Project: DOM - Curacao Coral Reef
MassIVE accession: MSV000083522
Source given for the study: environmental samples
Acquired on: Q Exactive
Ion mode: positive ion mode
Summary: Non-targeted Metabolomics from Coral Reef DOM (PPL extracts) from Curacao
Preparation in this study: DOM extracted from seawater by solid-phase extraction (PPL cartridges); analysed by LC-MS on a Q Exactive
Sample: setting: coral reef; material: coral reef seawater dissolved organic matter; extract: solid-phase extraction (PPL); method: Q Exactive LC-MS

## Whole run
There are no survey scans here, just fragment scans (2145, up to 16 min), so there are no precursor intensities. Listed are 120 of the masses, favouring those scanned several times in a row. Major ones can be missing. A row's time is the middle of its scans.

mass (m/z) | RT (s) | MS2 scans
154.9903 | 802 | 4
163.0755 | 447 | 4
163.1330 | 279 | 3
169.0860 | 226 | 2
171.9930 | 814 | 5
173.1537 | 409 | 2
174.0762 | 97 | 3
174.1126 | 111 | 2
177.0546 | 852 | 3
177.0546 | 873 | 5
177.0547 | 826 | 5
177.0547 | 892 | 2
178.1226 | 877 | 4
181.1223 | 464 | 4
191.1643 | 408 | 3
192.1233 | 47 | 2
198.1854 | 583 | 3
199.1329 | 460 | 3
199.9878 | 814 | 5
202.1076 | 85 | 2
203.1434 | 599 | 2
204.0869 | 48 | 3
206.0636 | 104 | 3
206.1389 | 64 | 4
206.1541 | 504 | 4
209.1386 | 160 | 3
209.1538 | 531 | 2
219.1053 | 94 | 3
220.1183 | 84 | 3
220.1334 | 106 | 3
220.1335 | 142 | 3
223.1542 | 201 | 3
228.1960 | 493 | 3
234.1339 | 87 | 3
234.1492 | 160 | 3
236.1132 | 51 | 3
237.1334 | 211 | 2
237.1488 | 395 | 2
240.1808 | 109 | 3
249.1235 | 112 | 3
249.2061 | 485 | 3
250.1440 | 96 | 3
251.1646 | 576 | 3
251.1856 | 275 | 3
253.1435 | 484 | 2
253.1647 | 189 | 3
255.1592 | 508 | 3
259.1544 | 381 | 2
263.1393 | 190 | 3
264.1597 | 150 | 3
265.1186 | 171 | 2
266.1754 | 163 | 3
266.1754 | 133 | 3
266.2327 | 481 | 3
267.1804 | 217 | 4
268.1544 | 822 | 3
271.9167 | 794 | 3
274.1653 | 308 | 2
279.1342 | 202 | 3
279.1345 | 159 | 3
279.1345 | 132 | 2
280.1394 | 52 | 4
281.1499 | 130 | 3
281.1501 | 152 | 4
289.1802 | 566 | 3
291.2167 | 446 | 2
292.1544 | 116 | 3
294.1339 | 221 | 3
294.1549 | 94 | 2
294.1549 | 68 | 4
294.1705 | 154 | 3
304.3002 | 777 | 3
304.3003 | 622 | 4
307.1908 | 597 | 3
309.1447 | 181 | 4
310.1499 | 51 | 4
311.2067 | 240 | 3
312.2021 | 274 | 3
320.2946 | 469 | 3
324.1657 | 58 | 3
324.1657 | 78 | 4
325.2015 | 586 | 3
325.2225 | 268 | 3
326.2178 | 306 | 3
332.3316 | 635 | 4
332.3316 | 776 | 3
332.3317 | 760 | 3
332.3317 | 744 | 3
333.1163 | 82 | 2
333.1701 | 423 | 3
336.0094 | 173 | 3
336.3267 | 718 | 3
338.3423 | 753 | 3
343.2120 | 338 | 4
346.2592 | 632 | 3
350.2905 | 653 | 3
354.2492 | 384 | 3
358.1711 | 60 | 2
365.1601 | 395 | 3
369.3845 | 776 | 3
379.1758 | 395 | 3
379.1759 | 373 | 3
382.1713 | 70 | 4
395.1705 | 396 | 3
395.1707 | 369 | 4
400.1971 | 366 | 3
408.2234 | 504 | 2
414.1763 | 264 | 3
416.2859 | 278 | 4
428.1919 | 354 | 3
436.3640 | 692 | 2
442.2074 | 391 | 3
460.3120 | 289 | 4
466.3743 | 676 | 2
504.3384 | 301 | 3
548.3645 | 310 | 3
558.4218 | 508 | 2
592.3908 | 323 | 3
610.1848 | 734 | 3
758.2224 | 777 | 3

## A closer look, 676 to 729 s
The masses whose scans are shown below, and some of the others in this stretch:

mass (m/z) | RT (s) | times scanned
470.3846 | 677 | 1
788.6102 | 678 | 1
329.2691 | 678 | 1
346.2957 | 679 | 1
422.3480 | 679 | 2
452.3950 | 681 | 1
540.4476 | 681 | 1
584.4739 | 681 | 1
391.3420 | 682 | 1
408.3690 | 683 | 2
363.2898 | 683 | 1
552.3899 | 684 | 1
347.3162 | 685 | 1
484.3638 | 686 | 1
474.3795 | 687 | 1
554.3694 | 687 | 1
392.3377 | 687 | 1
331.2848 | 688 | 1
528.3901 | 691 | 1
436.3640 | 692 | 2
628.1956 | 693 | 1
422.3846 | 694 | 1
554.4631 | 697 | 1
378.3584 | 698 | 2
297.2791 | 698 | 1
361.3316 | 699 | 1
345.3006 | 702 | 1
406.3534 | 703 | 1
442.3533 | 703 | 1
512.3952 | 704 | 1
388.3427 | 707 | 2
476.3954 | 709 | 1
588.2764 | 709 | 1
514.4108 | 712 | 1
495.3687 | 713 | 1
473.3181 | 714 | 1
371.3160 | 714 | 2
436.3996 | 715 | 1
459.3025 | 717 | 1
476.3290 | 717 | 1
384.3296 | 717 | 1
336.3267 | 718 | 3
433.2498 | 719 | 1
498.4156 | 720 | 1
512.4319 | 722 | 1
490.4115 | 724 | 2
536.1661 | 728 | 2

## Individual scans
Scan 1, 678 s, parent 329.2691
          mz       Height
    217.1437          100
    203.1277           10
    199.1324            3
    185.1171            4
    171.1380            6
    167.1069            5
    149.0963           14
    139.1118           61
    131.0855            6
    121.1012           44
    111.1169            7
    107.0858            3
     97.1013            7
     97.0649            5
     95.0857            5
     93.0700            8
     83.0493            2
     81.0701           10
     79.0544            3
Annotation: [M+H]+ of C19H36O4; a weak lead is 10-O-hexyl 1-O-propyl decanedioate, CCCCCCOC(=O)CCCCCCCCC(=O)OCCC or something close to it. Confidence 0.51. Class: Fatty Acyls.
Peak assignments: 217.1437 C11H21O4+ | 203.1277 C10H19O4+ | 171.1380 C10H19O2+ | 167.1069 C10H15O2+ | 149.0963 C10H13O+ | 139.1118 C9H15O+ | 131.0855 C10H11+ | 121.1012 C9H13+ | 111.1169 C8H15+ | 97.1013 C7H13+ | 97.0649 C6H9O+ | 95.0857 C7H11+ | 93.0700 C7H9+ | 81.0701 C6H9+

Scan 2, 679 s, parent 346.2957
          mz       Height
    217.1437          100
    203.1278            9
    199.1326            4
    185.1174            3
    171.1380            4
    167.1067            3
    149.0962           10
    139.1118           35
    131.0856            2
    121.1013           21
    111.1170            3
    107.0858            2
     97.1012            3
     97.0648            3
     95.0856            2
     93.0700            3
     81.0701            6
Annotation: Comes out with scan 1, and the two masses fit one molecule, C19H36O4, as [M+H]+ there and [M+NH4]+ here. The ion is then C19H40NO4+.
Peak assignments: 217.1437 C11H21O4+ | 203.1278 C10H19O4+ | 171.1380 C10H19O2+ | 149.0962 C10H13O+ | 139.1118 C9H15O+ | 121.1013 C9H13+ | 81.0701 C6H9+

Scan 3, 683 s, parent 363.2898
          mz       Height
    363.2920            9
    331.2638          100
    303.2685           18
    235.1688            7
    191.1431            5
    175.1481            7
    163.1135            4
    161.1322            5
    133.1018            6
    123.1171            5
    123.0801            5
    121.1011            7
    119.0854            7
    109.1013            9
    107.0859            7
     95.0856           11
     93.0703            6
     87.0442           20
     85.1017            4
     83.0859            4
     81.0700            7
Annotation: Ion formula C23H39O3+; adduct and structure open. Confidence 1.00.
Peak assignments: 363.2920 C23H39O3+ (precursor) | 331.2638 C22H35O2+ | 303.2685 C21H35O+ | 235.1688 C15H23O2+ | 191.1431 C13H19O+ | 175.1481 C13H19+ | 161.1322 C12H17+ | 133.1018 C10H13+ | 123.1171 C9H15+ | 123.0801 C8H11O+ | 121.1011 C9H13+ | 119.0854 C9H11+ | 109.1013 C8H13+ | 107.0859 C8H11+ | 95.0856 C7H11+ | 93.0703 C7H9+ | 87.0442 C4H7O2+ | 85.1017 C6H13+ | 83.0859 C6H11+ | 81.0700 C6H9+

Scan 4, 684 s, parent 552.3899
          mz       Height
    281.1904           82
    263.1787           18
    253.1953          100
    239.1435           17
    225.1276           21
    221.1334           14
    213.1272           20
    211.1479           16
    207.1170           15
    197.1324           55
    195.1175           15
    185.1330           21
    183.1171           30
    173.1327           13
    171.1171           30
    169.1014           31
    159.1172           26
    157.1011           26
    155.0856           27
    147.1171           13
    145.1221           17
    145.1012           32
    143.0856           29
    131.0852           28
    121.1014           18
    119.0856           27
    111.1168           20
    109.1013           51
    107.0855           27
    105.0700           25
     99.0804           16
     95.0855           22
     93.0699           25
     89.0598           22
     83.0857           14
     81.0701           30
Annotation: C31H54NO7+; most likely C31H50O7 as [M+NH4]+. No structure assigned. Confidence 0.99.
Peak assignments: 281.1904 C20H25O+ | 263.1787 C20H23+ | 253.1953 C19H25+ | 239.1435 C17H19O+ | 225.1276 C16H17O+ | 221.1334 C17H17+ | 213.1272 C15H17O+ | 211.1479 C16H19+ | 207.1170 C16H15+ | 197.1324 C15H17+ | 195.1175 C15H15+ | 185.1330 C14H17+ | 183.1171 C14H15+ | 173.1327 C13H17+ | 171.1171 C13H15+ | 169.1014 C13H13+ | 159.1172 C12H15+ | 157.1011 C12H13+ | 155.0856 C12H11+ | 147.1171 C11H15+ | 145.1221 C8H17O2+ | 145.1012 C11H13+ | 143.0856 C11H11+ | 131.0852 C10H11+ | 121.1014 C9H13+ | 119.0856 C9H11+ | 111.1168 C8H15+ | 109.1013 C8H13+ | 107.0855 C8H11+ | 105.0700 C8H9+ | 99.0804 C6H11O+ | 95.0855 C7H11+ | 93.0699 C7H9+ | 83.0857 C6H11+ | 81.0701 C6H9+

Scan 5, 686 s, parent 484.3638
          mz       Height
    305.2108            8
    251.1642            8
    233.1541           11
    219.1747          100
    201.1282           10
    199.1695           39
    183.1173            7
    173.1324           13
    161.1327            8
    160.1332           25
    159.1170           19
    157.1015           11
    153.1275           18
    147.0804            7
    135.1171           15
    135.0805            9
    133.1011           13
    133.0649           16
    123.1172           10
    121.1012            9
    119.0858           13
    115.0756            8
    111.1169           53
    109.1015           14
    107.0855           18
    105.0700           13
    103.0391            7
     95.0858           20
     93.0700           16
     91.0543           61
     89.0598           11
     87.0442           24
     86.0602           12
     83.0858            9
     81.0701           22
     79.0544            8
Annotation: Best ion formula, uncertain: C27H50NO6+. Confidence 0.84.
Peak assignments: 251.1642 C15H23O3+ | 233.1541 C15H21O2+ | 219.1747 C15H23O+ | 201.1282 C14H17O+ | 199.1695 C12H23O2+ | 183.1173 C14H15+ | 173.1324 C13H17+ | 161.1327 C12H17+ | 160.1332 C8H18NO2+ | 159.1170 C12H15+ | 157.1015 C12H13+ | 153.1275 C10H17O+ | 147.0804 C10H11O+ | 135.1171 C10H15+ | 135.0805 C9H11O+ | 133.1011 C10H13+ | 133.0649 C9H9O+ | 123.1172 C9H15+ | 121.1012 C9H13+ | 119.0858 C9H11+ | 115.0756 C6H11O2+ | 111.1169 C8H15+ | 109.1015 C8H13+ | 107.0855 C8H11+ | 105.0700 C8H9+ | 103.0391 C4H7O3+ | 95.0858 C7H11+ | 93.0700 C7H9+ | 91.0543 C7H7+ | 87.0442 C4H7O2+ | 83.0858 C6H11+ | 81.0701 C6H9+ | 79.0544 C6H7+

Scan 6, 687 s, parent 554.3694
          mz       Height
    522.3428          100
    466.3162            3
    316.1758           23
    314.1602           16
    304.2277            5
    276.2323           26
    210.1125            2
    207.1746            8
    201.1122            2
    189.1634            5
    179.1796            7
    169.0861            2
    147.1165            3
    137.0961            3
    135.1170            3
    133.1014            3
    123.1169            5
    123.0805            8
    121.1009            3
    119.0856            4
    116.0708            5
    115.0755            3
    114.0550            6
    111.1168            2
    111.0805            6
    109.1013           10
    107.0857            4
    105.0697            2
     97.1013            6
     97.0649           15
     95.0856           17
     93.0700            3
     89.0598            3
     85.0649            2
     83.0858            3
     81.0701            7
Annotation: C30H52NO8+; most likely C30H51NO8 as [M+H]+. No structure assigned. Confidence 0.90.
Peak assignments: 522.3428 C29H48NO7+ | 316.1758 C15H26NO6+ | 314.1602 C15H24NO6+ | 304.2277 C19H30NO2+ | 276.2323 C18H30NO+ | 207.1746 C14H23O+ | 189.1634 C14H21+ | 179.1796 C13H23+ | 123.1169 C9H15+ | 123.0805 C8H11O+ | 116.0708 C5H10NO2+ | 114.0550 C5H8NO2+ | 111.0805 C7H11O+ | 109.1013 C8H13+ | 107.0857 C8H11+ | 97.1013 C7H13+ | 97.0649 C6H9O+ | 95.0856 C7H11+ | 81.0701 C6H9+

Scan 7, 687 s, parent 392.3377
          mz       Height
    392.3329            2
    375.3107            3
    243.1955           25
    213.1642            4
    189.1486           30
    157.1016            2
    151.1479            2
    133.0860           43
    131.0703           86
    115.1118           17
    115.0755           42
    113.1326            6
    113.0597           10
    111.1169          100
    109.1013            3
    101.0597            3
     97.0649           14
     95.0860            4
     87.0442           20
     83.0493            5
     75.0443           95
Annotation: Best ion formula, uncertain: C21H46NO5+. Confidence 0.75.
Peak assignments: 392.3329 C21H46NO5+ (precursor) | 189.1486 C10H21O3+ | 131.0703 C6H11O3+ | 115.1118 C7H15O+ | 115.0755 C6H11O2+ | 113.1326 C8H17+ | 113.0597 C6H9O2+ | 111.1169 C8H15+ | 97.0649 C6H9O+ | 87.0442 C4H7O2+ | 83.0493 C5H7O+ | 75.0443 C3H7O2+

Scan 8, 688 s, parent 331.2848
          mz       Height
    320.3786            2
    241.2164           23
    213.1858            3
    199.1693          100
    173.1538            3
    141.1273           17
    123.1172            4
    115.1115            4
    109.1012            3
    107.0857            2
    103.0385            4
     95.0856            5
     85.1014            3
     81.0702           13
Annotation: C19H39O4+; most likely C19H38O4 as [M+H]+. No structure assigned. Confidence 0.99.
Peak assignments: 241.2164 C15H29O2+ | 199.1693 C12H23O2+ | 141.1273 C9H17O+ | 123.1172 C9H15+ | 115.1115 C7H15O+ | 95.0856 C7H11+ | 81.0702 C6H9+

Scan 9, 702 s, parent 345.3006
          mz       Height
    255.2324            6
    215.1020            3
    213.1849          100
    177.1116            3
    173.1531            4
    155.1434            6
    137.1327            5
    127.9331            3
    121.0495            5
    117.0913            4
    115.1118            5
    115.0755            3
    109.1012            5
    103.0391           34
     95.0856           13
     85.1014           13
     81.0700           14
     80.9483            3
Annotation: C20H41O4+; most likely C20H40O4 as [M+H]+. No structure assigned. Confidence 0.77.
Peak assignments: 255.2324 C16H31O2+ | 213.1849 C13H25O2+ | 173.1531 C10H21O2+ | 155.1434 C10H19O+ | 137.1327 C10H17+ | 121.0495 C4H9O4+ | 115.1118 C7H15O+ | 109.1012 C8H13+ | 103.0391 C4H7O3+ | 95.0856 C7H11+ | 85.1014 C6H13+ | 81.0700 C6H9+

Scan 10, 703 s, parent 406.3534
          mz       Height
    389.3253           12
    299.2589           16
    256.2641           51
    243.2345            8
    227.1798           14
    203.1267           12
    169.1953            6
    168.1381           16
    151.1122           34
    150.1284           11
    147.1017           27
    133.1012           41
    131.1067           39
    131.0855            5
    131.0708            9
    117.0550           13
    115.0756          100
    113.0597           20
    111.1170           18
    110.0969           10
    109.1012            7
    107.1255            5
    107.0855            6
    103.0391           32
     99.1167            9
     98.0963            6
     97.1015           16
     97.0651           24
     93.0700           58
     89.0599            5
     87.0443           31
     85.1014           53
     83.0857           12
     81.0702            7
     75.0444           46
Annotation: Best ion formula, uncertain: C22H48NO5+. Confidence 0.89.
Peak assignments: 389.3253 C22H45O5+ | 256.2641 C16H34NO+ | 169.1953 C12H25+ | 168.1381 C10H18NO+ | 151.1122 C10H15O+ | 150.1284 C10H16N+ | 147.1017 C7H15O3+ | 133.1012 C10H13+ | 131.1067 C7H15O2+ | 131.0855 C10H11+ | 131.0708 C6H11O3+ | 117.0550 C5H9O3+ | 115.0756 C6H11O2+ | 113.0597 C6H9O2+ | 111.1170 C8H15+ | 110.0969 C7H12N+ | 109.1012 C8H13+ | 107.0855 C8H11+ | 103.0391 C4H7O3+ | 99.1167 C7H15+ | 98.0963 C6H12N+ | 97.1015 C7H13+ | 97.0651 C6H9O+ | 93.0700 C7H9+ | 87.0443 C4H7O2+ | 85.1014 C6H13+ | 83.0857 C6H11+ | 81.0702 C6H9+ | 75.0444 C3H7O2+

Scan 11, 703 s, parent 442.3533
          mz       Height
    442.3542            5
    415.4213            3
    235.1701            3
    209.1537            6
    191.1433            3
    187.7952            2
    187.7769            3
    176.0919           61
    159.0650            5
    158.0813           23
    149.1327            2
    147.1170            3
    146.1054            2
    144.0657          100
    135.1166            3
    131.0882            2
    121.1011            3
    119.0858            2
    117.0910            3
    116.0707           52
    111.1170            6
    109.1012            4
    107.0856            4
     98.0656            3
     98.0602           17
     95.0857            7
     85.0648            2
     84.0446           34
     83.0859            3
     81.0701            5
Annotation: Ion formula C25H48NO5+; adduct and structure open. Confidence 1.00.
Peak assignments: 442.3542 C25H48NO5+ (precursor) | 209.1537 C13H21O2+ | 176.0919 C7H14NO4+ | 159.0650 C7H11O4+ | 158.0813 C7H12NO3+ | 144.0657 C6H10NO3+ | 116.0707 C5H10NO2+ | 111.1170 C8H15+ | 107.0856 C8H11+ | 98.0602 C5H8NO+ | 95.0857 C7H11+ | 84.0446 C4H6NO+ | 81.0701 C6H9+

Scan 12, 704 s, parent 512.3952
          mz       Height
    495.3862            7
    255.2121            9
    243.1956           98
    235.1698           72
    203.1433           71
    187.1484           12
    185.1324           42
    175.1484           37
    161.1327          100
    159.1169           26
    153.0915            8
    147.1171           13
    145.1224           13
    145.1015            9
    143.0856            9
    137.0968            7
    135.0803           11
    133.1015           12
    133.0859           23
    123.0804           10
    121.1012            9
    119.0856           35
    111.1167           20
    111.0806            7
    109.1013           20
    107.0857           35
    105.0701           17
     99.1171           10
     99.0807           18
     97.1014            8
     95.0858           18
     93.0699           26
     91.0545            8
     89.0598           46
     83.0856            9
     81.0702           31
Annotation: Ion formula C29H54NO6+; adduct and structure open. Confidence 0.99.
Peak assignments: 243.1956 C14H27O3+ | 235.1698 C15H23O2+ | 203.1433 C14H19O+ | 187.1484 C14H19+ | 185.1324 C14H17+ | 175.1484 C13H19+ | 161.1327 C12H17+ | 159.1169 C12H15+ | 153.0915 C9H13O2+ | 147.1171 C11H15+ | 145.1224 C8H17O2+ | 145.1015 C11H13+ | 143.0856 C11H11+ | 137.0968 C9H13O+ | 135.0803 C9H11O+ | 133.1015 C10H13+ | 123.0804 C8H11O+ | 121.1012 C9H13+ | 119.0856 C9H11+ | 111.1167 C8H15+ | 111.0806 C7H11O+ | 109.1013 C8H13+ | 107.0857 C8H11+ | 105.0701 C8H9+ | 99.1171 C7H15+ | 99.0807 C6H11O+ | 97.1014 C7H13+ | 95.0858 C7H11+ | 93.0699 C7H9+ | 91.0545 C7H7+ | 83.0856 C6H11+ | 81.0702 C6H9+

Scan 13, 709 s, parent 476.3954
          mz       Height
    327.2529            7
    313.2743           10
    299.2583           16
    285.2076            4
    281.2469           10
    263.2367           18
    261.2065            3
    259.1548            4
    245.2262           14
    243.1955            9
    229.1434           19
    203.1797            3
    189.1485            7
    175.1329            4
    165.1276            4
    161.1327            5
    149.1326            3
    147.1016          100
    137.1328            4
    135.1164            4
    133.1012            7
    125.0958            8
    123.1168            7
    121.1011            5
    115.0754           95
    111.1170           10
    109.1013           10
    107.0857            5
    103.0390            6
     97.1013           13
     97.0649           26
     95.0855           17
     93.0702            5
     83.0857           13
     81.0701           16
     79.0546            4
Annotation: C26H54NO6+; most likely C26H50O6 as [M+NH4]+. No structure assigned. Confidence 0.94.
Peak assignments: 313.2743 C19H37O3+ | 299.2583 C18H35O3+ | 245.2262 C18H29+ | 243.1955 C14H27O3+ | 229.1434 C12H21O4+ | 189.1485 C10H21O3+ | 175.1329 C9H19O3+ | 161.1327 C12H17+ | 147.1016 C7H15O3+ | 135.1164 C10H15+ | 133.1012 C10H13+ | 125.0958 C8H13O+ | 123.1168 C9H15+ | 121.1011 C9H13+ | 115.0754 C6H11O2+ | 111.1170 C8H15+ | 109.1013 C8H13+ | 107.0857 C8H11+ | 103.0390 C4H7O3+ | 97.1013 C7H13+ | 97.0649 C6H9O+ | 95.0855 C7H11+ | 93.0702 C7H9+ | 83.0857 C6H11+ | 81.0701 C6H9+

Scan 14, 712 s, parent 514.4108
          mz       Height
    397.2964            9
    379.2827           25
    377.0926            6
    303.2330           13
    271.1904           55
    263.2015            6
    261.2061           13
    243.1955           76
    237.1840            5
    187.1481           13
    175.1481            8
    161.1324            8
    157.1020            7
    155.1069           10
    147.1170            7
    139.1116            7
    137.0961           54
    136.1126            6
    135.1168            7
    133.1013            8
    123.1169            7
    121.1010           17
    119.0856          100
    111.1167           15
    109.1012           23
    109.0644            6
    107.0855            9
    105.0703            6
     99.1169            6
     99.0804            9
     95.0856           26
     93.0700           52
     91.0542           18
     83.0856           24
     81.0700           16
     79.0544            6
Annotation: C29H56NO6+; most likely C29H52O6 as [M+NH4]+. No structure assigned. Confidence 0.97.
Peak assignments: 271.1904 C15H27O4+ | 263.2015 C17H27O2+ | 261.2061 C14H29O4+ | 243.1955 C14H27O3+ | 187.1481 C14H19+ | 175.1481 C13H19+ | 161.1324 C12H17+ | 157.1020 C12H13+ | 155.1069 C9H15O2+ | 147.1170 C11H15+ | 139.1116 C9H15O+ | 137.0961 C9H13O+ | 135.1168 C10H15+ | 133.1013 C10H13+ | 123.1169 C9H15+ | 121.1010 C9H13+ | 119.0856 C9H11+ | 111.1167 C8H15+ | 109.1012 C8H13+ | 109.0644 C7H9O+ | 107.0855 C8H11+ | 105.0703 C8H9+ | 99.1169 C7H15+ | 99.0804 C6H11O+ | 95.0856 C7H11+ | 93.0700 C7H9+ | 91.0542 C7H7+ | 83.0856 C6H11+ | 81.0700 C6H9+ | 79.0544 C6H7+

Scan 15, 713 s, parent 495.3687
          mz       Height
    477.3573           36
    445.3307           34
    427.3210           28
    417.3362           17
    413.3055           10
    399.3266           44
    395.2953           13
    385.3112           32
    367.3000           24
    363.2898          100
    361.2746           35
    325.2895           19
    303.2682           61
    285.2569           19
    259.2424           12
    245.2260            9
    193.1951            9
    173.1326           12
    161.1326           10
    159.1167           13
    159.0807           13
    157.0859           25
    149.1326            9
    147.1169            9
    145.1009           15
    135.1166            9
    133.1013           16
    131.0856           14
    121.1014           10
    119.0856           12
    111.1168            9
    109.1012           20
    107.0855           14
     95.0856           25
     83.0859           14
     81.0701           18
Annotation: C29H51O6+; most likely C29H50O6 as [M+H]+. No structure assigned. Confidence 0.95.
Peak assignments: 477.3573 C29H49O5+ | 445.3307 C28H45O4+ | 427.3210 C28H43O3+ | 417.3362 C27H45O3+ | 413.3055 C27H41O3+ | 399.3266 C27H43O2+ | 395.2953 C27H39O2+ | 385.3112 C26H41O2+ | 367.3000 C26H39O+ | 363.2898 C23H39O3+ | 361.2746 C23H37O3+ | 303.2682 C21H35O+ | 285.2569 C21H33+ | 259.2424 C19H31+ | 245.2260 C18H29+ | 193.1951 C14H25+ | 173.1326 C13H17+ | 161.1326 C12H17+ | 159.1167 C12H15+ | 159.0807 C11H11O+ | 157.0859 C8H13O3+ | 149.1326 C11H17+ | 147.1169 C11H15+ | 145.1009 C11H13+ | 135.1166 C10H15+ | 133.1013 C10H13+ | 131.0856 C10H11+ | 121.1014 C9H13+ | 119.0856 C9H11+ | 111.1168 C8H15+ | 109.1012 C8H13+ | 107.0855 C8H11+ | 95.0856 C7H11+ | 83.0859 C6H11+ | 81.0701 C6H9+

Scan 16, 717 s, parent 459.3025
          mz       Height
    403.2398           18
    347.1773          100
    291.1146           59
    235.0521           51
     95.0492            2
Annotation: C28H44O3P+; most likely C28H43O3P as [M+H]+. No structure assigned. Confidence 0.90.
Ranked candidates for C28H43O3P [M+H]+: bis(2,4-ditert-butylphenyl) hydrogen phosphite, CC(C)(C)c1ccc(OP(O)Oc2ccc(C(C)(C)C)cc2C(C)(C)C)c(C(C)(C)C)c1 (0.49) | bis(3,5-ditert-butylphenyl) hydrogen phosphite, CC(C)(C)c1cc(OP(O)Oc2cc(C(C)(C)C)cc(C(C)(C)C)c2)cc(C(C)(C)C)c1 (0.03) | bis(3,4-ditert-butylphenyl) hydrogen phosphite, CC(C)(C)c1ccc(OP(O)Oc2ccc(C(C)(C)C)c(C(C)(C)C)c2)cc1C(C)(C)C (0.03) | not listed (0.45)
Peak assignments: 403.2398 C24H36O3P+ | 347.1773 C20H28O3P+ | 291.1146 C16H20O3P+ | 235.0521 C12H12O3P+

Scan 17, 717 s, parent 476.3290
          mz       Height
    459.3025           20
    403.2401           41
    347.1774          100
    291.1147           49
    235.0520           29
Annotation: Elutes with scan 16, and together they fit one molecule, C28H43O3P, as [M+H]+ there and [M+NH4]+ here. [M+NH4]+ of C28H43O3P; best candidate, uncertain: bis(2,4-ditert-butylphenyl) hydrogen phosphite, CC(C)(C)c1ccc(OP(O)Oc2ccc(C(C)(C)C)cc2C(C)(C)C)c(C(C)(C)C)c1. Confidence 0.57.
Ranked candidates for C28H43O3P [M+NH4]+: bis(2,4-ditert-butylphenyl) hydrogen phosphite, CC(C)(C)c1ccc(OP(O)Oc2ccc(C(C)(C)C)cc2C(C)(C)C)c(C(C)(C)C)c1 (0.57) | not listed (0.43)
Peak assignments: 459.3025 C28H44O3P+ | 403.2401 C24H36O3P+ | 347.1774 C20H28O3P+ | 291.1147 C16H20O3P+ | 235.0520 C12H12O3P+

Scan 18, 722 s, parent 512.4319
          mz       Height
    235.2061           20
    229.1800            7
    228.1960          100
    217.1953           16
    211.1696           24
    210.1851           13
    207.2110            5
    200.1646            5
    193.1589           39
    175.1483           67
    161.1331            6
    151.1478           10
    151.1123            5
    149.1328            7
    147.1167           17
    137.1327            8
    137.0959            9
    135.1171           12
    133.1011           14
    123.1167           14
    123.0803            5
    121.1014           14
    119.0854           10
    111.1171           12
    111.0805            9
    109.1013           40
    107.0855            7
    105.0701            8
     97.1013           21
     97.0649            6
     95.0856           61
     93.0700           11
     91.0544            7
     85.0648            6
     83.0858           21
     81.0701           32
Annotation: Best ion formula, uncertain: C30H58NO5+. Confidence 0.88.
Peak assignments: 235.2061 C16H27O+ | 229.1800 C13H25O3+ | 228.1960 C13H26NO2+ | 217.1953 C16H25+ | 211.1696 C13H23O2+ | 210.1851 C13H24NO+ | 207.2110 C15H27+ | 200.1646 C11H22NO2+ | 193.1589 C13H21O+ | 175.1483 C13H19+ | 161.1331 C12H17+ | 151.1478 C11H19+ | 151.1123 C10H15O+ | 149.1328 C11H17+ | 147.1167 C11H15+ | 137.1327 C10H17+ | 137.0959 C9H13O+ | 135.1171 C10H15+ | 133.1011 C10H13+ | 123.1167 C9H15+ | 123.0803 C8H11O+ | 121.1014 C9H13+ | 119.0854 C9H11+ | 111.1171 C8H15+ | 111.0805 C7H11O+ | 109.1013 C8H13+ | 107.0855 C8H11+ | 105.0701 C8H9+ | 97.1013 C7H13+ | 97.0649 C6H9O+ | 95.0856 C7H11+ | 93.0700 C7H9+ | 91.0544 C7H7+ | 85.0648 C5H9O+ | 83.0858 C6H11+ | 81.0701 C6H9+

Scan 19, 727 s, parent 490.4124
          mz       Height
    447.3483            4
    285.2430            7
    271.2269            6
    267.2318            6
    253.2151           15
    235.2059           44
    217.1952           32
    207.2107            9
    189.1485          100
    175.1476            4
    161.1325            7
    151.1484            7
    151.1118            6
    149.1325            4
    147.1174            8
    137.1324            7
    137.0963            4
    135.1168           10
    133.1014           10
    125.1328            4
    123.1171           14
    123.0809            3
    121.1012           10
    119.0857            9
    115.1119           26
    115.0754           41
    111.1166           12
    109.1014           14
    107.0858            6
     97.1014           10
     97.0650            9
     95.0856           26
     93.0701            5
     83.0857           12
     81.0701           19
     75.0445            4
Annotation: C27H56NO6+; most likely C27H52O6 as [M+NH4]+. No structure assigned. Confidence 0.99.
Peak assignments: 285.2430 C17H33O3+ | 271.2269 C16H31O3+ | 267.2318 C17H31O2+ | 235.2059 C16H27O+ | 217.1952 C16H25+ | 207.2107 C15H27+ | 189.1485 C10H21O3+ | 161.1325 C12H17+ | 151.1484 C11H19+ | 151.1118 C10H15O+ | 147.1174 C11H15+ | 137.1324 C10H17+ | 137.0963 C9H13O+ | 135.1168 C10H15+ | 133.1014 C10H13+ | 125.1328 C9H17+ | 123.1171 C9H15+ | 121.1012 C9H13+ | 119.0857 C9H11+ | 115.1119 C7H15O+ | 115.0754 C6H11O2+ | 111.1166 C8H15+ | 109.1014 C8H13+ | 107.0858 C8H11+ | 97.1014 C7H13+ | 97.0650 C6H9O+ | 95.0856 C7H11+ | 93.0701 C7H9+ | 83.0857 C6H11+ | 81.0701 C6H9+ | 75.0445 C3H7O2+

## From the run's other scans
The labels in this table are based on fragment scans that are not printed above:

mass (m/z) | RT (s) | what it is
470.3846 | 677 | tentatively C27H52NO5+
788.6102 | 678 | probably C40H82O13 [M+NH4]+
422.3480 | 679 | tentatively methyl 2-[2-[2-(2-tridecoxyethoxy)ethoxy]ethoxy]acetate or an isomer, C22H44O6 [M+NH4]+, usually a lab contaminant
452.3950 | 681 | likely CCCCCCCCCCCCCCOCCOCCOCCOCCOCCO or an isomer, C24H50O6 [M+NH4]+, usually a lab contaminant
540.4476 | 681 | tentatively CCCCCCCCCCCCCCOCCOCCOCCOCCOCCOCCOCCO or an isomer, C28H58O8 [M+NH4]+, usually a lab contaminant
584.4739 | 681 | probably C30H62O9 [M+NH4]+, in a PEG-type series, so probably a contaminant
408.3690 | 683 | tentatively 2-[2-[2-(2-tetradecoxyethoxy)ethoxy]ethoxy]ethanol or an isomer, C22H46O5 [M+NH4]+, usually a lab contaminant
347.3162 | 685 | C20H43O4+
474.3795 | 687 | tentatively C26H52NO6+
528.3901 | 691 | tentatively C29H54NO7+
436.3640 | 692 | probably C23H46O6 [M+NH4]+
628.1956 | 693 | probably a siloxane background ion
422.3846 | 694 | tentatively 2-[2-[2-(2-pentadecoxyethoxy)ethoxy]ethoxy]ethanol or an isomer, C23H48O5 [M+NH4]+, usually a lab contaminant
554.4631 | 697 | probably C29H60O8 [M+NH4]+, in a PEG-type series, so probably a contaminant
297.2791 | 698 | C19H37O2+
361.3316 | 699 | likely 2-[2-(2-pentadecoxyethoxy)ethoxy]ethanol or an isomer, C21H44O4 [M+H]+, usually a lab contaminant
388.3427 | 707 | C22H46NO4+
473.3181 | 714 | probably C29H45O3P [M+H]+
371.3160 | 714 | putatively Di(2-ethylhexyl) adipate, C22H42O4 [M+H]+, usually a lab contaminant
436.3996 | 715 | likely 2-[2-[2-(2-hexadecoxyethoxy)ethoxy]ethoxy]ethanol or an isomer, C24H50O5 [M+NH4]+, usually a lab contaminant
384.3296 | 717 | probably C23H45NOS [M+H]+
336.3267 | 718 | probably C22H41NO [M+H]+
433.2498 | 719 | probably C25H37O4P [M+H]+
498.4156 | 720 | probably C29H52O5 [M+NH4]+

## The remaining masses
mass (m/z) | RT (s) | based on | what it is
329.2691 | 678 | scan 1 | tentatively 10-O-hexyl 1-O-propyl decanedioate or an isomer, C19H36O4 [M+H]+
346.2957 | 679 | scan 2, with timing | probably [M+NH4]+ of the molecule that gives 329.2691 (tentatively 10-O-hexyl 1-O-propyl decanedioate or an isomer)
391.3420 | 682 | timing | probably [M+H]+ of the molecule that gives 408.3690 (C22H46O5), usually a lab contaminant
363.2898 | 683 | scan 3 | C23H39O3+
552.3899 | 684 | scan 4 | probably C31H50O7 [M+NH4]+
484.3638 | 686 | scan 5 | tentatively C27H50NO6+
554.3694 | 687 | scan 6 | probably C30H51NO8 [M+H]+
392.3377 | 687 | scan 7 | tentatively C21H46NO5+
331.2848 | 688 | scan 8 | probably C19H38O4 [M+H]+
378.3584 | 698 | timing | probably [M+NH4]+ of the molecule that gives 361.3316 (likely 2-[2-(2-pentadecoxyethoxy)ethoxy]ethanol or an isomer), usually a lab contaminant
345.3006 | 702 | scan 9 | probably C20H40O4 [M+H]+
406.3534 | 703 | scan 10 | tentatively C22H48NO5+
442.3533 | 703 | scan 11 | C25H48NO5+
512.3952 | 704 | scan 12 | C29H54NO6+
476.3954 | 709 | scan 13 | probably C26H50O6 [M+NH4]+
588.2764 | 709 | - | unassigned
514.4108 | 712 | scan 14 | probably C29H52O6 [M+NH4]+
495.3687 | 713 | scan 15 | probably C29H50O6 [M+H]+
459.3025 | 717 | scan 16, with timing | probably [M+H]+ of the molecule that gives 476.3290 (C28H43O3P), usually a lab contaminant
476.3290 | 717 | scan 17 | tentatively bis(2,4-ditert-butylphenyl) hydrogen phosphite, C28H43O3P [M+NH4]+, usually a lab contaminant
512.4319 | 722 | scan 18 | tentatively C30H58NO5+
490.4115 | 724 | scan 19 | probably C27H52O6 [M+NH4]+
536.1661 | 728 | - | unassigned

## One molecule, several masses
- At 678 s, 2 masses probably come from one molecule, tentatively 10-O-hexyl 1-O-propyl decanedioate or an isomer (C19H36O4): 329.2691 [M+H]+ and 346.2957 [M+NH4]+.
- At 683 s, 2 masses probably come from one molecule, tentatively 2-[2-[2-(2-tetradecoxyethoxy)ethoxy]ethoxy]ethanol or an isomer (C22H46O5), usually a lab contaminant: 408.3690 [M+NH4]+ and 391.3420 [M+H]+.
- At 699 s, 2 masses probably come from one molecule, likely 2-[2-(2-pentadecoxyethoxy)ethoxy]ethanol or an isomer (C21H44O4), usually a lab contaminant: 361.3316 [M+H]+ and 378.3584 [M+NH4]+.
- At 717 s, 2 masses probably come from one molecule, tentatively bis(2,4-ditert-butylphenyl) hydrogen phosphite (C28H43O3P), usually a lab contaminant: 476.3290 [M+NH4]+ and 459.3025 [M+H]+.